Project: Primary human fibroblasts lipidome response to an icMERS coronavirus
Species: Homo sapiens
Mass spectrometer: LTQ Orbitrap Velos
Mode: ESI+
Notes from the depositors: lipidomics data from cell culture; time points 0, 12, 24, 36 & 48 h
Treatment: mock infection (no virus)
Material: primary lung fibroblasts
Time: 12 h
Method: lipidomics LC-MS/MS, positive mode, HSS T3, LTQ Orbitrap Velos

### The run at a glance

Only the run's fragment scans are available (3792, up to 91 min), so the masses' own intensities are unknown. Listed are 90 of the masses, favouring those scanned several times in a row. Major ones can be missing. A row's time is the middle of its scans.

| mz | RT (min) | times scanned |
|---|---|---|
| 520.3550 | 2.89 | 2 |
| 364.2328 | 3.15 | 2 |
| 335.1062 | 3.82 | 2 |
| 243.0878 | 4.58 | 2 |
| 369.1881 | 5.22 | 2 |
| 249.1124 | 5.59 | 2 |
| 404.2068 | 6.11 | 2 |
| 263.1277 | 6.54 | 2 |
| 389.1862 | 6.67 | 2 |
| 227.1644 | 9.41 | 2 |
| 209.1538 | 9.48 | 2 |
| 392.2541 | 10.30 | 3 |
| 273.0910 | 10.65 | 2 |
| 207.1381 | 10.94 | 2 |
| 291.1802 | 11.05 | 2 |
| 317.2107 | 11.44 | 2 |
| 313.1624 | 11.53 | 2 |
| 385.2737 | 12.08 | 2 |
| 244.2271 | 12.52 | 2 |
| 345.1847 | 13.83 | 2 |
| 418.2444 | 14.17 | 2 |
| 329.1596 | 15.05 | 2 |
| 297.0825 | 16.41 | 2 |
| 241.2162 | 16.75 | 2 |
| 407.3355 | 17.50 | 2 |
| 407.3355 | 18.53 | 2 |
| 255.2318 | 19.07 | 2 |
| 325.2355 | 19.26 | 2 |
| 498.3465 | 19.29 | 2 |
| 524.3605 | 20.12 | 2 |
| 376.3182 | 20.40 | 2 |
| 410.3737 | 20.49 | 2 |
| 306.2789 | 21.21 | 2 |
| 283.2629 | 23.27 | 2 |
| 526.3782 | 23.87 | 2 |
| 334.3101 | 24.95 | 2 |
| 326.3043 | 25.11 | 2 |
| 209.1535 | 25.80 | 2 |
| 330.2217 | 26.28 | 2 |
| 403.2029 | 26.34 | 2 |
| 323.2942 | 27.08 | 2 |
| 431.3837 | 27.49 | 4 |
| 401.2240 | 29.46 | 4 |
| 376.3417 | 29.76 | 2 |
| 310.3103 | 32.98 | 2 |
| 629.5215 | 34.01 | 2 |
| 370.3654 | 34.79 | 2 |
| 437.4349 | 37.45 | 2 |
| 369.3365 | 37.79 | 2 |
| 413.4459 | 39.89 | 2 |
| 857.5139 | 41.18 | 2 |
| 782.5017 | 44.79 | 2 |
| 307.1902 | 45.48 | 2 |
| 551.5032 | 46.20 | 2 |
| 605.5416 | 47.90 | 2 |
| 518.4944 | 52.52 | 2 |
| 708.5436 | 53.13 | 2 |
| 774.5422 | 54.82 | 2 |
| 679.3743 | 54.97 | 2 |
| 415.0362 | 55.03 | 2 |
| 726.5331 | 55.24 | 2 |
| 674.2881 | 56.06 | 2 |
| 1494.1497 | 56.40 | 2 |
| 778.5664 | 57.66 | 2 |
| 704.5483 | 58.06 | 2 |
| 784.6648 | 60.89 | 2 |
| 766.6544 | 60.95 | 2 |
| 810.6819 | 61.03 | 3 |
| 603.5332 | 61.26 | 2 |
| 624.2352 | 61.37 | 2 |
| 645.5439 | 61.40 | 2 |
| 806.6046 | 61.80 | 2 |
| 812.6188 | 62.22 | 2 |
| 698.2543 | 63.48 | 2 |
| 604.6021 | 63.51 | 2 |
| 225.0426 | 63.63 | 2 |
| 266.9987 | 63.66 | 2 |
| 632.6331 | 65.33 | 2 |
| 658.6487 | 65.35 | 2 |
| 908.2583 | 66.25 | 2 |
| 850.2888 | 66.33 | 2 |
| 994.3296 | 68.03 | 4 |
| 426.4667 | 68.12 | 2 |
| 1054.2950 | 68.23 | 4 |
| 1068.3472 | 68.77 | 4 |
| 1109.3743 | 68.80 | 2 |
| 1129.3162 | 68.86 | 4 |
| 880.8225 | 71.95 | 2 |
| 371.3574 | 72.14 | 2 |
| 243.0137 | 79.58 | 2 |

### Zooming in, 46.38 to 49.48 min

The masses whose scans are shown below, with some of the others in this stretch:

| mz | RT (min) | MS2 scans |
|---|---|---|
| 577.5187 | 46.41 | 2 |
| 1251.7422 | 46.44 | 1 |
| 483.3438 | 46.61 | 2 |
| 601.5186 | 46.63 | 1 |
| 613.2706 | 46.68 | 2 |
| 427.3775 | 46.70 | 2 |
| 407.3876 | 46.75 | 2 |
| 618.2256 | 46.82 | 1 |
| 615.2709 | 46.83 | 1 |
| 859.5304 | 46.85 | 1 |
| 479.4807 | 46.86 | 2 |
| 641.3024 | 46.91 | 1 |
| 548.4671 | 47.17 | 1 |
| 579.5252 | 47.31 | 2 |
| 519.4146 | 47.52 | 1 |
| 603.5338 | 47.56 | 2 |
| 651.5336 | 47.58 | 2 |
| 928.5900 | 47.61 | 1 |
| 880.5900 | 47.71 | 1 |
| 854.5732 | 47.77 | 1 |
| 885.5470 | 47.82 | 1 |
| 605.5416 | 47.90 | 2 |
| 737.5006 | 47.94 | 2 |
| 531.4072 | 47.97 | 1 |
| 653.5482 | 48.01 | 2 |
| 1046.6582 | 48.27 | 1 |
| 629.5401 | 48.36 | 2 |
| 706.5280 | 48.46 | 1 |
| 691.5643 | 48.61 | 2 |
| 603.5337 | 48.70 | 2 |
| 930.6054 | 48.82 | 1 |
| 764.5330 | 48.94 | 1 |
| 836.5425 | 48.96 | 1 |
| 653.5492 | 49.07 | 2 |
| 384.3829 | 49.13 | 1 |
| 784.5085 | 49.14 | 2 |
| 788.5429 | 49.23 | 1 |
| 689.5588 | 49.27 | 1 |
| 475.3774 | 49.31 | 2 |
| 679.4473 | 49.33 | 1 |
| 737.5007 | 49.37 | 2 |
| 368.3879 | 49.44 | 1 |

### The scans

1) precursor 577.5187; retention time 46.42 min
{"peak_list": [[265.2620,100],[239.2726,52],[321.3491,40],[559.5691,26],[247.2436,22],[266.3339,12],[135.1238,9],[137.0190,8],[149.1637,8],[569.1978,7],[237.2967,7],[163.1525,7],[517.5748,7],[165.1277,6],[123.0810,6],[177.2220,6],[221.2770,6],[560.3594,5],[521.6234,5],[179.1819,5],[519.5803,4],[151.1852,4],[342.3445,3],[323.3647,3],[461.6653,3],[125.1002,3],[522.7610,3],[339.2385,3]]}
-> Tentative composition C37H69O4+.

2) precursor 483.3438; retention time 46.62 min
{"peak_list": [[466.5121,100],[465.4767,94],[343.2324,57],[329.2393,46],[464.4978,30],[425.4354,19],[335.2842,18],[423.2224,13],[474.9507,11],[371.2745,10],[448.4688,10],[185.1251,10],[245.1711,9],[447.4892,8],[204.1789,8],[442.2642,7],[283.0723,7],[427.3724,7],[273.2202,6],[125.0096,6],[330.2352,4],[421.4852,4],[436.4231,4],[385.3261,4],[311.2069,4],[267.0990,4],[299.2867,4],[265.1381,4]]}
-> Composition C29H48NaO4+; not identified further. A better scan would help confirm this. Much of the strong signal is not assigned to this ion.

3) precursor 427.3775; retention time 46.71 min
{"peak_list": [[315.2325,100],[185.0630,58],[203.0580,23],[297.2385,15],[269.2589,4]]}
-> Composition C26H51O4+; not identified further. A better scan would help confirm this. Much of the strong signal is not assigned to this ion.

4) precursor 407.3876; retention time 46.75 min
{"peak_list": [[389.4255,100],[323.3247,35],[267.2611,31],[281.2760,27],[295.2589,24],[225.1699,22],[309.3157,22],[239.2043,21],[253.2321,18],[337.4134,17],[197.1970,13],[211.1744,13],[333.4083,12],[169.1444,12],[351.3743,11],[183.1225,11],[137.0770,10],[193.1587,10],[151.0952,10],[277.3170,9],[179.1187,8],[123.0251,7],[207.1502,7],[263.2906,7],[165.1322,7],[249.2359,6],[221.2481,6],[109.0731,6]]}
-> Composition C27H51O2+; not identified further. A better scan would help confirm this. Much of the strong signal is not assigned to this ion.

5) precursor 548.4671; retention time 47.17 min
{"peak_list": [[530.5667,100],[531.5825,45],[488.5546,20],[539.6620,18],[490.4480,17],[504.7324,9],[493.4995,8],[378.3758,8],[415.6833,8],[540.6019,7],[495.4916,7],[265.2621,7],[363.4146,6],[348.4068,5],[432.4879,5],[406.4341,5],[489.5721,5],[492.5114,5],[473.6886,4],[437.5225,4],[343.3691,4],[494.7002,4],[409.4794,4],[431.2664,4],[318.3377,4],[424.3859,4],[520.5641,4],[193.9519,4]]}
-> Composition C34H62NO4+; not identified further. A better scan would help confirm this. Much of the strong signal is not assigned to this ion.

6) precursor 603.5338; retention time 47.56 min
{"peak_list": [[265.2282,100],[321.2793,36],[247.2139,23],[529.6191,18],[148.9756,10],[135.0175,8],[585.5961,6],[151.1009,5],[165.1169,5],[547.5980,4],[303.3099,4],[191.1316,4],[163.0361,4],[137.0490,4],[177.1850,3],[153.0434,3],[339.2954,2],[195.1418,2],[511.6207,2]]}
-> Tentative composition C39H71O4+. Much of the strong signal is not assigned to this ion.

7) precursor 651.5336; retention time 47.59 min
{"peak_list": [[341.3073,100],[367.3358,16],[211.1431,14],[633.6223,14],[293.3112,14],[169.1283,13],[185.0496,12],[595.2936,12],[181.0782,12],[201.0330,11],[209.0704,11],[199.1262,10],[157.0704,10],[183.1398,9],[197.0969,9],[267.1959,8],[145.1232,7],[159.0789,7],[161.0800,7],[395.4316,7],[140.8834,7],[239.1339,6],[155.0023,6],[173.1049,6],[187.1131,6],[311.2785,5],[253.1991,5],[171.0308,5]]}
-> Composition C43H71O4+; not identified further. A better scan would help confirm this.

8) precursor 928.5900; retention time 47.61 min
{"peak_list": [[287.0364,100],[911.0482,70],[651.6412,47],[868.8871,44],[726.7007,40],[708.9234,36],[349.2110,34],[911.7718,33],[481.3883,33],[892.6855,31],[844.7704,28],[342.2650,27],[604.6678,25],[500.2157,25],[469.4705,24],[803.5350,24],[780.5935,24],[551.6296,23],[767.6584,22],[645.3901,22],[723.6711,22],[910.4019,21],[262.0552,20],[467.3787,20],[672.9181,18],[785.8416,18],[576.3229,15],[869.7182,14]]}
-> Tentative composition C49H87NO13P+.

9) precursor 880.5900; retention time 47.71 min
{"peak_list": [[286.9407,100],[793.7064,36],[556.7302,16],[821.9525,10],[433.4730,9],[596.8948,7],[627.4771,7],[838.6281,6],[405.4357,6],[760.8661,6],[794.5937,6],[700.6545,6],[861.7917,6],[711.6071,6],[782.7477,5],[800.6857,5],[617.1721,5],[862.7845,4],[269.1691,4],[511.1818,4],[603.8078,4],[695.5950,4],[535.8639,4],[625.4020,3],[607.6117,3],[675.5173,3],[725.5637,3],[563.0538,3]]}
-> Tentative composition C45H87NO13P+.

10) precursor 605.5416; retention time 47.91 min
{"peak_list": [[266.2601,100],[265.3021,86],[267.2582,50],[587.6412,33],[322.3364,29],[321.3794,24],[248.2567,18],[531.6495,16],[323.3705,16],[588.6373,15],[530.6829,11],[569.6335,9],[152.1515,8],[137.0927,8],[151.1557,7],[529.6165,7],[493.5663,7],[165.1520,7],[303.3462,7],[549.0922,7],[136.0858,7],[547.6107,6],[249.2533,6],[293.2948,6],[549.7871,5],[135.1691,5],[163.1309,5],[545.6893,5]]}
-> Tentative composition C39H71O4+. What was isolated is the M+2 isotope of that ion.

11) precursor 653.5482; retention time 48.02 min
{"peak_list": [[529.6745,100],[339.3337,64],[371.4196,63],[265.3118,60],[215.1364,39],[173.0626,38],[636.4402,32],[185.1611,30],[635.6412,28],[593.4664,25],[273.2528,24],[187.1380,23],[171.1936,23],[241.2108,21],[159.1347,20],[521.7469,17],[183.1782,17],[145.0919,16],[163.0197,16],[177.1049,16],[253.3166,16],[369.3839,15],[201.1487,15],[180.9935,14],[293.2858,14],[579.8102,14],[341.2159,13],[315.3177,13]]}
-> Composition C43H73O4+; not identified further. A better scan would help confirm this. Much of the strong signal is not assigned to this ion.

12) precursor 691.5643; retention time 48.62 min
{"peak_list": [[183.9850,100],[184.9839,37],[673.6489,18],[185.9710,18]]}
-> Likely inorganic or metal-containing ion.

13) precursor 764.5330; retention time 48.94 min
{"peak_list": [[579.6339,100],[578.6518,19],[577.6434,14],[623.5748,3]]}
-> Tentative composition C40H77NO10P+. What was isolated is the M+2 isotope of that ion.

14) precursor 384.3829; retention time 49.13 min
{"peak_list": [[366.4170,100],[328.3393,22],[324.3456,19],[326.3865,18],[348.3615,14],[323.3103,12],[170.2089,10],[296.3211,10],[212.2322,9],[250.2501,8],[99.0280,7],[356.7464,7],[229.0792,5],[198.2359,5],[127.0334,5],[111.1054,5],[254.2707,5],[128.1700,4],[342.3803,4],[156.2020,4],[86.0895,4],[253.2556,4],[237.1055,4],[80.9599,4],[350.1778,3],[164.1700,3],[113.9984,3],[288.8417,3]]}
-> Tentative composition C24H50NO2+. Much of the strong signal is not assigned to this ion.

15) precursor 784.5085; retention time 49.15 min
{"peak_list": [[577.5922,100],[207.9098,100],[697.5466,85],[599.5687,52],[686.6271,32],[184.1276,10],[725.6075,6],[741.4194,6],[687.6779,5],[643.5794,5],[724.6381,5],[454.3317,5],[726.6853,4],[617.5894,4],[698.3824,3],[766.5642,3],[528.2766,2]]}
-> Composition C40H76NNaO10P+; not identified further. This ion alone may not settle the call. Much of the strong signal is not assigned to this ion.

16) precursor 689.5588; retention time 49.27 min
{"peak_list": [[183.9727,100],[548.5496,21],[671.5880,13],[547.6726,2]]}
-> Tentative composition C38H78N2O6P+. Much of the strong signal is not assigned to this ion.

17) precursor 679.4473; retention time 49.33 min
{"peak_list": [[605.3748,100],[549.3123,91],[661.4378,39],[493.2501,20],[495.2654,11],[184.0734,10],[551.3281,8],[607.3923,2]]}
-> Precursor loses H2O to 661.4378. Tentative formulas, best first: C42H64O5P+ 0.45; C32H63N4O11+ 0.08.

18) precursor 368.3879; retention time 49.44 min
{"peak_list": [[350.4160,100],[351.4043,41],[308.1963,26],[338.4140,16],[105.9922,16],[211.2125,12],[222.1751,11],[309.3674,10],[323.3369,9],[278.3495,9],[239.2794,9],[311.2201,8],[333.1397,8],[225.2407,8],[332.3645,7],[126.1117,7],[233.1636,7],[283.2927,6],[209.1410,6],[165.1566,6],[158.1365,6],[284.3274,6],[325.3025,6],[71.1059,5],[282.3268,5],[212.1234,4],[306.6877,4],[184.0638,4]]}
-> Tentative composition C24H50NO+. A better scan would help confirm this. Much of the strong signal is not assigned to this ion.

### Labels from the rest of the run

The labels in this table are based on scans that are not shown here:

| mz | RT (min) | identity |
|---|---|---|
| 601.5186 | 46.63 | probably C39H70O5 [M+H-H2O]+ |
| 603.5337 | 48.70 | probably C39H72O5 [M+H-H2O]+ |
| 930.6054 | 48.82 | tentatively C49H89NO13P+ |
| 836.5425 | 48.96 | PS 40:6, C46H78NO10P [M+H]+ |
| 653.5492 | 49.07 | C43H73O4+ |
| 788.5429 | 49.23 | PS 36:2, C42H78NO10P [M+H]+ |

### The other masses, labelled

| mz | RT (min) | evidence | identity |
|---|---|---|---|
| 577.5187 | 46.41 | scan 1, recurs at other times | tentatively C37H69O4+ (perhaps background, or a peak's tail) |
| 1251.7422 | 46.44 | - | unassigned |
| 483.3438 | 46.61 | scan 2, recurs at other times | probably C29H48NaO4+ (the spectrum may be mixed) (perhaps background, or a peak's tail) |
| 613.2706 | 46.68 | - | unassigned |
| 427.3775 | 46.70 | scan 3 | probably C26H51O4+ (the spectrum may be mixed) |
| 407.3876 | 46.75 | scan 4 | probably C27H51O2+ (the spectrum may be mixed) |
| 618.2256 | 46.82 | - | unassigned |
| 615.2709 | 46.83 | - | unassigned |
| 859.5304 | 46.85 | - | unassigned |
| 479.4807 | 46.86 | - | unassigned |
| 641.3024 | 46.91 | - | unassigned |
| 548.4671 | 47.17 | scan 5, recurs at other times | probably C34H62NO4+ (the spectrum may be mixed) (perhaps background, or a peak's tail) |
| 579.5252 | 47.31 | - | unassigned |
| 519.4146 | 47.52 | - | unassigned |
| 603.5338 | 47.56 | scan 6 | tentatively C39H71O4+ (the spectrum may be mixed) |
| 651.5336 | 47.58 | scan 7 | probably C43H71O4+ |
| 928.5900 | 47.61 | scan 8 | tentatively C49H87NO13P+ |
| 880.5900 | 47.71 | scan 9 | tentatively C45H87NO13P+ |
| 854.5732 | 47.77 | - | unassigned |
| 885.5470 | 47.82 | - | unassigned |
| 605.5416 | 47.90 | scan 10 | perhaps an isotope peak of C39H71O4+ |
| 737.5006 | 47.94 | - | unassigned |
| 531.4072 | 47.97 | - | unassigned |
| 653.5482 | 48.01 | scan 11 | probably C43H73O4+ (the spectrum may be mixed) |
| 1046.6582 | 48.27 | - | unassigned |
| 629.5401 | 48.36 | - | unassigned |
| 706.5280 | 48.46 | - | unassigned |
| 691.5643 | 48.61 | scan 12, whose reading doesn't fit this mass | unassigned |
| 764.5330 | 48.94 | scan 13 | perhaps an isotope peak of C40H77NO10P+ |
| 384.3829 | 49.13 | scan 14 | tentatively C24H50NO2+ (the spectrum may be mixed) |
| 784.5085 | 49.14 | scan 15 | probably C40H76NNaO10P+ (the spectrum may be mixed) |
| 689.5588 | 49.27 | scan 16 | tentatively C38H78N2O6P+ (the spectrum may be mixed) |
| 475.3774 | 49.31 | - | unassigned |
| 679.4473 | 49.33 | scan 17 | unassigned |
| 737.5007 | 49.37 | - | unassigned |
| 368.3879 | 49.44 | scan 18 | tentatively C24H50NO+ (the spectrum may be mixed) |